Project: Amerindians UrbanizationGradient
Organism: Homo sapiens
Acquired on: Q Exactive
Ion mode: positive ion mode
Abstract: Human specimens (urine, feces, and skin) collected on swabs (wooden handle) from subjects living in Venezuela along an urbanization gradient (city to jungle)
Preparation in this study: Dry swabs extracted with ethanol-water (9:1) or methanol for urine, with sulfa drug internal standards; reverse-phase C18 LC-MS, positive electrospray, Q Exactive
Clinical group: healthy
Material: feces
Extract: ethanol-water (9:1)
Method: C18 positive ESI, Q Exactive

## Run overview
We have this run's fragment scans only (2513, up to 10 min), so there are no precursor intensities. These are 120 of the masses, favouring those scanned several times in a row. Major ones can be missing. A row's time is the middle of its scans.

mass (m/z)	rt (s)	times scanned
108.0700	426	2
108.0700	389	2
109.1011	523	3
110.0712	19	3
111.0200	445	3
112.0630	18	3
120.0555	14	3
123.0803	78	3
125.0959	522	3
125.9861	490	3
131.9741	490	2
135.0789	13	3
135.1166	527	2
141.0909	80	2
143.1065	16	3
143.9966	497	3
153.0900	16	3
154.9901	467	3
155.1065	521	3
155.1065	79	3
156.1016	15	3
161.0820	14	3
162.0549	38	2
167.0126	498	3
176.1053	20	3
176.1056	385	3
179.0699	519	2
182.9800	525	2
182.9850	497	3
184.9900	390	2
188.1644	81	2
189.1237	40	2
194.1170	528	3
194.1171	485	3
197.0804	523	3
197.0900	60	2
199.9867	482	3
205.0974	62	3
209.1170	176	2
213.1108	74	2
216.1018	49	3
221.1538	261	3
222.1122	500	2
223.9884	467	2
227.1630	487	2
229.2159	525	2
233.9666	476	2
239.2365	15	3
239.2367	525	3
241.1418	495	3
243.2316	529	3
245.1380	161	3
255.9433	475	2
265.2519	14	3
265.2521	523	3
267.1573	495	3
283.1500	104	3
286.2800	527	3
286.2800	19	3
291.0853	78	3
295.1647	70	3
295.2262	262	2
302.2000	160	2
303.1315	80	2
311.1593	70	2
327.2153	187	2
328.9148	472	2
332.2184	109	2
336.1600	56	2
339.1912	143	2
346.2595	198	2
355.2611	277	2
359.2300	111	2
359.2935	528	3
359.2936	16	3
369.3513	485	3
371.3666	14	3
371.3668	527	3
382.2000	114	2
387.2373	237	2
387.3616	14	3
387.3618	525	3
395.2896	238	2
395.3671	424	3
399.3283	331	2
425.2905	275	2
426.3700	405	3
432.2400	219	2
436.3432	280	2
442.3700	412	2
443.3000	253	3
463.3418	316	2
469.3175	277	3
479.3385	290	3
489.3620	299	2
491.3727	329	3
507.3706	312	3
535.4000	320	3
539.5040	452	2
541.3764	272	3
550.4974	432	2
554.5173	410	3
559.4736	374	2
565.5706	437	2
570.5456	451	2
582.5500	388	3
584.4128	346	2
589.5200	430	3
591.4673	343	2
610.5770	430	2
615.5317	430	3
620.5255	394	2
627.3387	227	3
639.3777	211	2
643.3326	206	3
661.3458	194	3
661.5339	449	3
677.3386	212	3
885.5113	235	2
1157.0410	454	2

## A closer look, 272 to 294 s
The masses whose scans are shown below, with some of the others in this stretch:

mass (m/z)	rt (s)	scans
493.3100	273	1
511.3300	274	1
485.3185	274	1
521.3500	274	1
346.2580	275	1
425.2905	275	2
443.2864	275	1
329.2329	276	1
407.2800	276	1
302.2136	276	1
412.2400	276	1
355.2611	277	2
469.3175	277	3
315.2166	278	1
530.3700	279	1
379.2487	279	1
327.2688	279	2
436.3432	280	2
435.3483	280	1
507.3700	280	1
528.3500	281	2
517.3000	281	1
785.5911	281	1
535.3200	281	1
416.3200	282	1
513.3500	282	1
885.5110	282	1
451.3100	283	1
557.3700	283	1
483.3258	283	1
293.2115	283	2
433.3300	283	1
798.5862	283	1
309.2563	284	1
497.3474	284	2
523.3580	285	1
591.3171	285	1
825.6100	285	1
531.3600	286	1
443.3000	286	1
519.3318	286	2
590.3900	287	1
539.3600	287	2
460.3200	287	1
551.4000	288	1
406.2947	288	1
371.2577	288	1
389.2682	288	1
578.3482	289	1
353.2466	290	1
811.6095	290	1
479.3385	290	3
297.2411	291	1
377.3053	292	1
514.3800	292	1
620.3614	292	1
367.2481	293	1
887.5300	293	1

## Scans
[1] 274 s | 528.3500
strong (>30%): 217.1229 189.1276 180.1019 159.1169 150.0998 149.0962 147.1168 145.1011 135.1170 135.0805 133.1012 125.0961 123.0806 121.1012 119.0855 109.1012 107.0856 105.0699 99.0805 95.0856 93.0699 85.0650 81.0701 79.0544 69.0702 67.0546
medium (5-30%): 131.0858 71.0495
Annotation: Best ion formula, uncertain: C28H50NO8+. A better scan would help confirm this. (p = 0.83).
Assigned peaks: m/z 217.1229 C14H17O2+ | m/z 189.1276 C13H17O+ | m/z 180.1019 C10H14NO2+ | m/z 159.1169 C12H15+ | m/z 149.0962 C10H13O+ | m/z 147.1168 C11H15+ | m/z 145.1011 C11H13+ | m/z 135.0805 C9H11O+ | m/z 131.0858 C10H11+ | m/z 125.0961 C8H13O+ | m/z 123.0806 C8H11O+ | m/z 119.0855 C9H11+ | m/z 109.1012 C8H13+ | m/z 107.0856 C8H11+ | m/z 105.0699 C8H9+ | m/z 99.0805 C6H11O+ | m/z 95.0856 C7H11+ | m/z 93.0699 C7H9+ | m/z 85.0650 C5H9O+ | m/z 81.0701 C6H9+ | m/z 79.0544 C6H7+ | m/z 71.0495 C4H7O+ | m/z 69.0702 C5H9+ | m/z 67.0546 C5H7+

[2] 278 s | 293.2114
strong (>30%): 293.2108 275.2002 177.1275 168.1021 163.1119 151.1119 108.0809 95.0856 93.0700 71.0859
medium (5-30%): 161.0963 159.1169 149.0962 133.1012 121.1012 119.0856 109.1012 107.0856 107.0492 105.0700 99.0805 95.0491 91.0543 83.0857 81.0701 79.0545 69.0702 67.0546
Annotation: The ion is C18H29O3+. (p = 1.00).
Assigned peaks: m/z 293.2108 C18H29O3+ (precursor) | m/z 275.2002 C18H27O2+ (loss of H2O) | m/z 177.1275 C12H17O+ | m/z 163.1119 C11H15O+ | m/z 161.0963 C11H13O+ | m/z 159.1169 C12H15+ | m/z 151.1119 C10H15O+ | m/z 149.0962 C10H13O+ | m/z 119.0856 C9H11+ | m/z 109.1012 C8H13+ | m/z 107.0856 C8H11+ | m/z 107.0492 C7H7O+ | m/z 105.0700 C8H9+ | m/z 99.0805 C6H11O+ | m/z 95.0856 C7H11+ | m/z 95.0491 C6H7O+ | m/z 93.0700 C7H9+ | m/z 91.0543 C7H7+ | m/z 83.0857 C6H11+ | m/z 81.0701 C6H9+ | m/z 79.0545 C6H7+ | m/z 71.0859 C5H11+ | m/z 69.0702 C5H9+ | m/z 67.0546 C5H7+

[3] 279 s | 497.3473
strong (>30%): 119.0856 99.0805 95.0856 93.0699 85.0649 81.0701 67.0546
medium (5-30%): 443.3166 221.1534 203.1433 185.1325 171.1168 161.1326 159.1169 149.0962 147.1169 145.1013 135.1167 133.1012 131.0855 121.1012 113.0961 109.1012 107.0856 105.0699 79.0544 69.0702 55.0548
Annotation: Precursor loses 3 H2O to 443.3166. Candidate ion formulas, none certain: C28H49O7+, score 0.53. If right, neutral C28H48O7, [M+H]+. Under C28H49O7+: assigned product ions: 443.3166 C28H43O4+, 221.1534 C14H21O2+, 203.1433 C14H19O+, 185.1325 C14H17+, 171.1168 C13H15+, 161.1326 C12H17+, 159.1169 C12H15+, 149.0962 C10H13O+, 147.1169 C11H15+, 145.1013 C11H13+, 131.0855 C10H11+, 119.0856 C9H11+, 113.0961 C7H13O+, 109.1012 C8H13+, 107.0856 C8H11+, 105.0699 C8H9+, 99.0805 C6H11O+, 95.0856 C7H11+, 93.0699 C7H9+, 85.0649 C5H9O+, 81.0701 C6H9+, 79.0544 C6H7+, 69.0702 C5H9+, 67.0546 C5H7+, 55.0548 C4H7+.

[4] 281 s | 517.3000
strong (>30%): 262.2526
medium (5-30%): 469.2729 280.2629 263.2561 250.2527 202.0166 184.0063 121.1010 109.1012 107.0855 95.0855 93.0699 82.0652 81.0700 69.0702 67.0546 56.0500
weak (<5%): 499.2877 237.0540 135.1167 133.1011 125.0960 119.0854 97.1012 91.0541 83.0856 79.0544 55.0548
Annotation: By mass alone: 109.1012 C8H13+, 107.0855 C8H11+, 95.0855 C7H11+, 93.0699 C7H9+, 82.0652 C5H8N+, 81.0700 C6H9+, 69.0702 C5H9+, 67.0546 C5H7+, 56.0500 C3H6N+. Candidate ion formulas, none certain: C27H41N4O6+, score 0.12.

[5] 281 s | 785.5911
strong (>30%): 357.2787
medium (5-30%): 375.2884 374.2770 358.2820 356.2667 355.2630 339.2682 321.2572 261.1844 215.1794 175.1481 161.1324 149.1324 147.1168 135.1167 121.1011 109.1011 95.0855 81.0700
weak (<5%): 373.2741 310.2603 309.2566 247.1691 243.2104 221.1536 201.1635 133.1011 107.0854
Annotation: The ion is C48H81O8+. (p = 1.00). Likely class: Steroids and steroid derivatives.
Assigned peaks: m/z 375.2884 C24H39O3+ | m/z 373.2741 C24H37O3+ | m/z 357.2787 C24H37O2+ | m/z 355.2630 C24H35O2+ | m/z 339.2682 C24H35O+ | m/z 321.2572 C24H33+ | m/z 309.2566 C23H33+ | m/z 261.1844 C17H25O2+ | m/z 247.1691 C16H23O2+ | m/z 221.1536 C14H21O2+ | m/z 215.1794 C16H23+ | m/z 201.1635 C15H21+ | m/z 175.1481 C13H19+ | m/z 161.1324 C12H17+ | m/z 149.1324 C11H17+ | m/z 147.1168 C11H15+ | m/z 109.1011 C8H13+ | m/z 107.0854 C8H11+ | m/z 95.0855 C7H11+ | m/z 81.0700 C6H9+

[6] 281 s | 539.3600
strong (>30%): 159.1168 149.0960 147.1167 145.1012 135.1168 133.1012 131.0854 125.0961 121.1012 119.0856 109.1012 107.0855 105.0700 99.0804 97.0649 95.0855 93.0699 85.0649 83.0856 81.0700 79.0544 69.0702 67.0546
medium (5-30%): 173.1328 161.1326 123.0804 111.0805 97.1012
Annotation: Best ion formula, uncertain: C30H51O8+. Another ion of the same compound would help confirm this. (p = 0.88).
Assigned peaks: m/z 173.1328 C13H17+ | m/z 161.1326 C12H17+ | m/z 159.1168 C12H15+ | m/z 149.0960 C10H13O+ | m/z 147.1167 C11H15+ | m/z 145.1012 C11H13+ | m/z 131.0854 C10H11+ | m/z 125.0961 C8H13O+ | m/z 123.0804 C8H11O+ | m/z 119.0856 C9H11+ | m/z 111.0805 C7H11O+ | m/z 109.1012 C8H13+ | m/z 107.0855 C8H11+ | m/z 105.0700 C8H9+ | m/z 99.0804 C6H11O+ | m/z 97.1012 C7H13+ | m/z 97.0649 C6H9O+ | m/z 95.0855 C7H11+ | m/z 93.0699 C7H9+ | m/z 85.0649 C5H9O+ | m/z 83.0856 C6H11+ | m/z 81.0700 C6H9+ | m/z 79.0544 C6H7+ | m/z 69.0702 C5H9+ | m/z 67.0546 C5H7+

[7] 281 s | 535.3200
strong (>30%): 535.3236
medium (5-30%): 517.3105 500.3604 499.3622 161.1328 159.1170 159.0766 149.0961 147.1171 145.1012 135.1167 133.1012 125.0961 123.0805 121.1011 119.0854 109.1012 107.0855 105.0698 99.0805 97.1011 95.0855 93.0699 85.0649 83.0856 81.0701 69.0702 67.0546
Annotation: Precursor loses H2O to 517.3105. By mass alone: 161.1328 C12H17+, 159.1170 C12H15+, 147.1171 C11H15+, 145.1012 C11H13+, 119.0854 C9H11+, 109.1012 C8H13+, 107.0855 C8H11+, 105.0698 C8H9+, 97.1011 C7H13+, 95.0855 C7H11+, 93.0699 C7H9+, 83.0856 C6H11+, 81.0701 C6H9+, 69.0702 C5H9+, 67.0546 C5H7+. Candidate ion formulas, none certain: C29H47N2O5S+, score 0.38; C25H47N2O10+, score 0.19.

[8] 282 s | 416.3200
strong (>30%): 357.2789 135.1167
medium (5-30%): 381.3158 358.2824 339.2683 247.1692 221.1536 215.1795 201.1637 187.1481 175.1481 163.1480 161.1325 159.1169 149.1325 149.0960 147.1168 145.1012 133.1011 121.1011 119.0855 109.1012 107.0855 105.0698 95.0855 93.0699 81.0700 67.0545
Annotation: By mass alone: 163.1480 C12H19+, 161.1325 C12H17+, 159.1169 C12H15+, 149.1325 C11H17+, 147.1168 C11H15+, 145.1012 C11H13+, 119.0855 C9H11+, 109.1012 C8H13+, 107.0855 C8H11+, 105.0698 C8H9+, 95.0855 C7H11+, 93.0699 C7H9+, 81.0700 C6H9+, 67.0545 C5H7+.

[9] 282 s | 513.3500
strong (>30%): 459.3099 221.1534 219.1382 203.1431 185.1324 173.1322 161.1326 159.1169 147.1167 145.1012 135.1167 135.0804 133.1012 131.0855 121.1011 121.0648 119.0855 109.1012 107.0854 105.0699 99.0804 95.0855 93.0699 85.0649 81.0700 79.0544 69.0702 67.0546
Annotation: By mass alone: 173.1322 C13H17+, 161.1326 C12H17+, 159.1169 C12H15+, 147.1167 C11H15+, 145.1012 C11H13+, 131.0855 C10H11+, 119.0855 C9H11+, 109.1012 C8H13+, 107.0854 C8H11+, 105.0699 C8H9+, 95.0855 C7H11+, 93.0699 C7H9+, 81.0700 C6H9+, 79.0544 C6H7+, 69.0702 C5H9+, 67.0546 C5H7+.

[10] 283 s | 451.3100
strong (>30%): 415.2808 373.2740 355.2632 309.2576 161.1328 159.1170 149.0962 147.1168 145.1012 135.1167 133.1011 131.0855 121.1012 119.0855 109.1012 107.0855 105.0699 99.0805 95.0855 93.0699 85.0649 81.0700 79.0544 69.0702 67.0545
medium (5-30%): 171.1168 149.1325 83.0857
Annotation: By mass alone: 171.1168 C13H15+, 161.1328 C12H17+, 159.1170 C12H15+, 149.1325 C11H17+, 147.1168 C11H15+, 145.1012 C11H13+, 131.0855 C10H11+, 119.0855 C9H11+, 109.1012 C8H13+, 107.0855 C8H11+, 105.0699 C8H9+, 95.0855 C7H11+, 93.0699 C7H9+, 83.0857 C6H11+, 81.0700 C6H9+, 79.0544 C6H7+, 69.0702 C5H9+, 67.0545 C5H7+.

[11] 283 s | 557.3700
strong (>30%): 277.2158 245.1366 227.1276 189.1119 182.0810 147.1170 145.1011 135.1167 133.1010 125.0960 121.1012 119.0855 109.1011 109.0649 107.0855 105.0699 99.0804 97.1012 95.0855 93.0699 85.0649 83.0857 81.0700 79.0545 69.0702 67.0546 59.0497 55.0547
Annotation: C30H53O9+; most likely C30H52O9 as [M+H]+. No structure assigned. (p = 0.71).
Assigned peaks: m/z 277.2158 C18H29O2+ | m/z 245.1366 C12H21O5+ | m/z 227.1276 C12H19O4+ | m/z 189.1119 C9H17O4+ | m/z 147.1170 C11H15+ | m/z 145.1011 C11H13+ | m/z 125.0960 C8H13O+ | m/z 119.0855 C9H11+ | m/z 109.1011 C8H13+ | m/z 109.0649 C7H9O+ | m/z 107.0855 C8H11+ | m/z 105.0699 C8H9+ | m/z 99.0804 C6H11O+ | m/z 97.1012 C7H13+ | m/z 95.0855 C7H11+ | m/z 93.0699 C7H9+ | m/z 85.0649 C5H9O+ | m/z 83.0857 C6H11+ | m/z 81.0700 C6H9+ | m/z 79.0545 C6H7+ | m/z 69.0702 C5H9+ | m/z 67.0546 C5H7+ | m/z 59.0497 C3H7O+ | m/z 55.0547 C4H7+

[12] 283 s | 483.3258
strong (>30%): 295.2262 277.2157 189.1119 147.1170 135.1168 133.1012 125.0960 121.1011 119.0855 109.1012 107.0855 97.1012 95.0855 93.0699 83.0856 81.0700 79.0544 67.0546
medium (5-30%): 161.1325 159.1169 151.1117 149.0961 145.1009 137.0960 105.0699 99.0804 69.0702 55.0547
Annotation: By mass alone: 161.1325 C12H17+, 159.1169 C12H15+, 147.1170 C11H15+, 145.1009 C11H13+, 119.0855 C9H11+, 109.1012 C8H13+, 107.0855 C8H11+, 105.0699 C8H9+, 97.1012 C7H13+, 95.0855 C7H11+, 93.0699 C7H9+, 83.0856 C6H11+, 81.0700 C6H9+, 79.0544 C6H7+, 69.0702 C5H9+, 67.0546 C5H7+, 55.0547 C4H7+. Candidate ion formulas, none certain: C26H47N2O4S+, score 0.10.

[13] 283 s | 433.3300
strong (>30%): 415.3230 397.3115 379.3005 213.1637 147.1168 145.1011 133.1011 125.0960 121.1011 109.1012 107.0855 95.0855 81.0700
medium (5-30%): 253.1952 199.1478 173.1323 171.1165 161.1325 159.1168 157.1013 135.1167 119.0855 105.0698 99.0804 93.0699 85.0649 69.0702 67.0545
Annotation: Level 3: related to the [M+H-H2O]+ ion of Deoxycholic acid, CC(CCC(=O)O)C1CCC2C3CCC4CC(O)CCC4(C)C3CC(O)C12C, with +C3H6O (+58.0419 Da). Ion formula C27H45O4+. The link is tentative.
Assigned peaks: m/z 415.3230 C27H43O3+ (loss of H2O) | m/z 397.3115 C27H41O2+ (loss of 2 H2O) | m/z 379.3005 C27H39O+ (loss of 3 H2O) | m/z 173.1323 C13H17+ | m/z 171.1165 C13H15+ | m/z 161.1325 C12H17+ | m/z 159.1168 C12H15+ | m/z 157.1013 C12H13+ | m/z 147.1168 C11H15+ | m/z 145.1011 C11H13+ | m/z 125.0960 C8H13O+ | m/z 119.0855 C9H11+ | m/z 109.1012 C8H13+ | m/z 107.0855 C8H11+ | m/z 105.0698 C8H9+ | m/z 95.0855 C7H11+ | m/z 93.0699 C7H9+ | m/z 85.0649 C5H9O+ | m/z 81.0700 C6H9+ | m/z 69.0702 C5H9+ | m/z 67.0545 C5H7+

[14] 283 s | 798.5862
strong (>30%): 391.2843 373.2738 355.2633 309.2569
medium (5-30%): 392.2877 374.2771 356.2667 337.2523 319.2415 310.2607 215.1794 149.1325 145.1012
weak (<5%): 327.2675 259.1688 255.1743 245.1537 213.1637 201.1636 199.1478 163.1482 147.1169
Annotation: Likely 12-Ketolithocholic acid, CC(CCC(=O)O)C1CCC2C3CCC4CC(O)CCC4(C)C3CC(=O)C12C or a close isomer (C24H38O4, [2M+NH4]+). Another ion of the same compound would help confirm this. (p = 0.78).
Assigned peaks: m/z 391.2843 C24H39O4+ | m/z 373.2738 C24H37O3+ | m/z 355.2633 C24H35O2+ | m/z 337.2523 C24H33O+ | m/z 319.2415 C24H31+ | m/z 309.2569 C23H33+ | m/z 215.1794 C16H23+ | m/z 149.1325 C11H17+ | m/z 145.1012 C11H13+

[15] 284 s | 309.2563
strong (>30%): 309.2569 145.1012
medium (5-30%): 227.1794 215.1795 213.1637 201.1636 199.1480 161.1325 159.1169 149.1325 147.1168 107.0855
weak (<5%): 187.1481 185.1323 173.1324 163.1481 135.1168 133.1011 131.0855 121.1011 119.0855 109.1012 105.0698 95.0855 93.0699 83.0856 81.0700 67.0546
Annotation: Best ion formula, uncertain: C23H33+. Possibly formed in the source. (p = 0.89).
Assigned peaks: m/z 309.2569 C23H33+ (precursor) | m/z 227.1794 C17H23+ (loss of C6H10) | m/z 215.1795 C16H23+ (loss of C7H10) | m/z 213.1637 C16H21+ (loss of C7H12) | m/z 201.1636 C15H21+ | m/z 199.1480 C15H19+ | m/z 187.1481 C14H19+ | m/z 161.1325 C12H17+ | m/z 159.1169 C12H15+ | m/z 149.1325 C11H17+ | m/z 147.1168 C11H15+ | m/z 145.1012 C11H13+ | m/z 119.0855 C9H11+ | m/z 109.1012 C8H13+ | m/z 107.0855 C8H11+ | m/z 105.0698 C8H9+ | m/z 95.0855 C7H11+ | m/z 93.0699 C7H9+ | m/z 83.0856 C6H11+ | m/z 81.0700 C6H9+ | m/z 67.0546 C5H7+

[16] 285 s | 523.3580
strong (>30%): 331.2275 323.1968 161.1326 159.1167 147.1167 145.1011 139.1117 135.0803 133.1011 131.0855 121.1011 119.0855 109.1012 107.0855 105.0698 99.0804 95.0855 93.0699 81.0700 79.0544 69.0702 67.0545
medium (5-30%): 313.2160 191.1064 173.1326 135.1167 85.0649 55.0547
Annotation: By mass alone: 173.1326 C13H17+, 161.1326 C12H17+, 159.1167 C12H15+, 147.1167 C11H15+, 145.1011 C11H13+, 131.0855 C10H11+, 119.0855 C9H11+, 109.1012 C8H13+, 107.0855 C8H11+, 105.0698 C8H9+, 95.0855 C7H11+, 93.0699 C7H9+, 81.0700 C6H9+, 79.0544 C6H7+, 69.0702 C5H9+, 67.0545 C5H7+, 55.0547 C4H7+. Candidate ion formulas, none certain: C25H51N2O9+, score 0.14.

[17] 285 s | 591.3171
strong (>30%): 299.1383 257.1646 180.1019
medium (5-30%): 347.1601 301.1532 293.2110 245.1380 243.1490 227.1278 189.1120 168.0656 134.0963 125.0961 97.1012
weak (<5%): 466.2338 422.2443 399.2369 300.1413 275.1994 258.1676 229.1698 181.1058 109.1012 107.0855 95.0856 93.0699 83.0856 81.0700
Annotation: C33H43N4O6+; most likely C33H42N4O6 as [M+H]+. No structure assigned. (p = 0.89). Likely class: Tetrapyrroles and derivatives.
Assigned peaks: m/z 422.2443 C25H32N3O3+ | m/z 347.1601 C18H23N2O5+ | m/z 301.1532 C17H21N2O3+ | m/z 299.1383 C17H19N2O3+ | m/z 293.2110 C18H29O3+ | m/z 257.1646 C16H21N2O+ | m/z 243.1490 C15H19N2O+ | m/z 180.1019 C10H14NO2+ | m/z 168.0656 C8H10NO3+ | m/z 134.0963 C9H12N+ | m/z 125.0961 C8H13O+ | m/z 97.1012 C7H13+

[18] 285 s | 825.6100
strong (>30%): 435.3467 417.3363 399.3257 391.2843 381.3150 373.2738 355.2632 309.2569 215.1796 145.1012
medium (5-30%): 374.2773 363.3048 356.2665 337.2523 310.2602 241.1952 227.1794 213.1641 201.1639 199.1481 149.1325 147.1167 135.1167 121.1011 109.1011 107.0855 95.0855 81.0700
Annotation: By mass alone: 149.1325 C11H17+, 147.1167 C11H15+, 145.1012 C11H13+, 109.1011 C8H13+, 107.0855 C8H11+, 95.0855 C7H11+, 81.0700 C6H9+.

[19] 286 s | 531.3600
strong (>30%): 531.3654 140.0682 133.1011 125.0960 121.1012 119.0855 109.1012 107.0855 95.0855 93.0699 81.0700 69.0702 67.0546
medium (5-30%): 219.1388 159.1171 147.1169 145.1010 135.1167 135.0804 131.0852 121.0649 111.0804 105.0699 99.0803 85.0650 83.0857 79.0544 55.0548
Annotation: Best ion formula, uncertain: C27H51N2O8+. Another ion of the same compound would help confirm this. (p = 0.56).
Assigned peaks: m/z 531.3654 C27H51N2O8+ (precursor) | m/z 219.1388 C14H19O2+ | m/z 159.1171 C12H15+ | m/z 147.1169 C11H15+ | m/z 145.1010 C11H13+ | m/z 135.0804 C9H11O+ | m/z 131.0852 C10H11+ | m/z 125.0960 C8H13O+ | m/z 121.0649 C8H9O+ | m/z 119.0855 C9H11+ | m/z 111.0804 C7H11O+ | m/z 109.1012 C8H13+ | m/z 107.0855 C8H11+ | m/z 105.0699 C8H9+ | m/z 99.0803 C6H11O+ | m/z 95.0855 C7H11+ | m/z 93.0699 C7H9+ | m/z 85.0650 C5H9O+ | m/z 83.0857 C6H11+ | m/z 81.0700 C6H9+ | m/z 79.0544 C6H7+ | m/z 69.0702 C5H9+ | m/z 67.0546 C5H7+ | m/z 55.0548 C4H7+

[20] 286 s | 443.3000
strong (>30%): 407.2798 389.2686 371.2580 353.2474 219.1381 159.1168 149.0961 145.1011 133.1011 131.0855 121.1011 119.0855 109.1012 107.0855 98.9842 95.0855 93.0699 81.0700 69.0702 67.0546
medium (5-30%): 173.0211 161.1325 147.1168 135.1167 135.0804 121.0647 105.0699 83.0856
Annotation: Formula only (level 4): C24H42O7, [M+H]+.
Assigned peaks: m/z 407.2798 C24H39O5+ (loss of 2 H2O) | m/z 389.2686 C24H37O4+ (loss of 3 H2O) | m/z 371.2580 C24H35O3+ | m/z 353.2474 C24H33O2+ | m/z 219.1381 C14H19O2+ | m/z 161.1325 C12H17+ | m/z 159.1168 C12H15+ | m/z 149.0961 C10H13O+ | m/z 147.1168 C11H15+ | m/z 145.1011 C11H13+ | m/z 135.0804 C9H11O+ | m/z 131.0855 C10H11+ | m/z 121.0647 C8H9O+ | m/z 119.0855 C9H11+ | m/z 109.1012 C8H13+ | m/z 107.0855 C8H11+ | m/z 105.0699 C8H9+ | m/z 95.0855 C7H11+ | m/z 93.0699 C7H9+ | m/z 83.0856 C6H11+ | m/z 81.0700 C6H9+ | m/z 69.0702 C5H9+ | m/z 67.0546 C5H7+

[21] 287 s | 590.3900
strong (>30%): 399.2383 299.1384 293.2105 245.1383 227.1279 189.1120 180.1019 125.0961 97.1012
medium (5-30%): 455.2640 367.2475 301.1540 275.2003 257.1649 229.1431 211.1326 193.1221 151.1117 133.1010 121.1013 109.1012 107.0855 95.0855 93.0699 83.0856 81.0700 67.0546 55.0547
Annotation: By mass alone: 109.1012 C8H13+, 107.0855 C8H11+, 97.1012 C7H13+, 95.0855 C7H11+, 93.0699 C7H9+, 83.0856 C6H11+, 81.0700 C6H9+, 67.0546 C5H7+, 55.0547 C4H7+. Candidate ion formulas, none certain: C30H56NO10+, score 0.37.

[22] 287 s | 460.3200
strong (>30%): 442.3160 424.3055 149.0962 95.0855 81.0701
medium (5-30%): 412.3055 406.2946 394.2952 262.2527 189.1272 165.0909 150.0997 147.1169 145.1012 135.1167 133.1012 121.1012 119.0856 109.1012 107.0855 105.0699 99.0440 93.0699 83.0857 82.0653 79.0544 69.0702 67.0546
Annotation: By mass alone: 147.1169 C11H15+, 145.1012 C11H13+, 119.0856 C9H11+, 109.1012 C8H13+, 107.0855 C8H11+, 105.0699 C8H9+, 95.0855 C7H11+, 93.0699 C7H9+, 83.0857 C6H11+, 82.0653 C5H8N+, 81.0701 C6H9+, 79.0544 C6H7+, 69.0702 C5H9+, 67.0546 C5H7+.

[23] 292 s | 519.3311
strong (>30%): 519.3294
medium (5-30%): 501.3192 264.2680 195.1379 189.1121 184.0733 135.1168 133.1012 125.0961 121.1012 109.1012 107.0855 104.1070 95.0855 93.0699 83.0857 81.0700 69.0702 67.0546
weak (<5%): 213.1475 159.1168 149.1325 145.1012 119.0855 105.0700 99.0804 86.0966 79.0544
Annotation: Precursor loses H2O to 501.3192. By mass alone: 159.1168 C12H15+, 149.1325 C11H17+, 145.1012 C11H13+, 119.0855 C9H11+, 109.1012 C8H13+, 107.0855 C8H11+, 105.0700 C8H9+, 104.1070 C5H14NO+, 95.0855 C7H11+, 93.0699 C7H9+, 86.0966 C5H12N+, 83.0857 C6H11+, 81.0700 C6H9+, 79.0544 C6H7+, 69.0702 C5H9+, 67.0546 C5H7+.

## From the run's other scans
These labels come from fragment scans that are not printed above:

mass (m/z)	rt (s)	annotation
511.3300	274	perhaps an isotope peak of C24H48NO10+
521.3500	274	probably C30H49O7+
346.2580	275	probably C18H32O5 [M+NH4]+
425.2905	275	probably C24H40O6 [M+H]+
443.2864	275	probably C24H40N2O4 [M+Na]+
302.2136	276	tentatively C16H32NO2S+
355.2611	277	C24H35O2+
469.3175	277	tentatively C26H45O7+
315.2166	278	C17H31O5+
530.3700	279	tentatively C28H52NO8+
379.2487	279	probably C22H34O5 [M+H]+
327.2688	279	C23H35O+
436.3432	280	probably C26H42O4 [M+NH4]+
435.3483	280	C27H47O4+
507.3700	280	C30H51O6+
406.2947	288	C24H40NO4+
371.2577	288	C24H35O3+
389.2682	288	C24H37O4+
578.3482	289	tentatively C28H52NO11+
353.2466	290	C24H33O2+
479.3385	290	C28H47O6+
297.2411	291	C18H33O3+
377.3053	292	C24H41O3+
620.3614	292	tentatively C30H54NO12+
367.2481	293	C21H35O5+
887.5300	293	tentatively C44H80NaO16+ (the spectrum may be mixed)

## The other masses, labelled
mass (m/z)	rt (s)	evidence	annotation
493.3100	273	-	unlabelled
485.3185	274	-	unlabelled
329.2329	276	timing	probably [M+H]+ of the molecule that gives 346.2580 (C18H32O5)
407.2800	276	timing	probably [M+H-H2O]+ of the molecule that gives 425.2905 (C24H40O6)
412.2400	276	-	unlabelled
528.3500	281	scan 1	tentatively C28H50NO8+
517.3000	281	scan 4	unlabelled
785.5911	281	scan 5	C48H81O8+
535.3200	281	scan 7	unlabelled
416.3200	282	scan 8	unlabelled
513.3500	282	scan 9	unlabelled
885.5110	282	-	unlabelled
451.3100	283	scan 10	unlabelled
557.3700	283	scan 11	probably C30H52O9 [M+H]+
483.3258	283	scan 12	unlabelled
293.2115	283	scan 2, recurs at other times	C18H29O3+ (perhaps background, or a peak's tail)
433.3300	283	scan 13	C27H45O4+
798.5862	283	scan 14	likely 12-Ketolithocholic acid or an isomer, C24H38O4 [2M+NH4]+
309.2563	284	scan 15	tentatively C23H33+
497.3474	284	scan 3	unlabelled
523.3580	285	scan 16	unlabelled
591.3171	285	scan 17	probably C33H42N4O6 [M+H]+
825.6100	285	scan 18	unlabelled
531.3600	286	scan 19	tentatively C27H51N2O8+
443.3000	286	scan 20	probably C24H42O7 [M+H]+
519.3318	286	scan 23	unlabelled
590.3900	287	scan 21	unlabelled
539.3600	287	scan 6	tentatively C30H51O8+
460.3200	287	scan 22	unlabelled
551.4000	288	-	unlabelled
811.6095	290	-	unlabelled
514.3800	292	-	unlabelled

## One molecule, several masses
- At 275 s, 2 masses probably come from one molecule, C18H32O5: 346.2580 [M+NH4]+ and 329.2329 [M+H]+.
- At 275 s, 2 masses probably come from one molecule, C24H40O6: 425.2905 [M+H]+ and 407.2800 [M+H-H2O]+.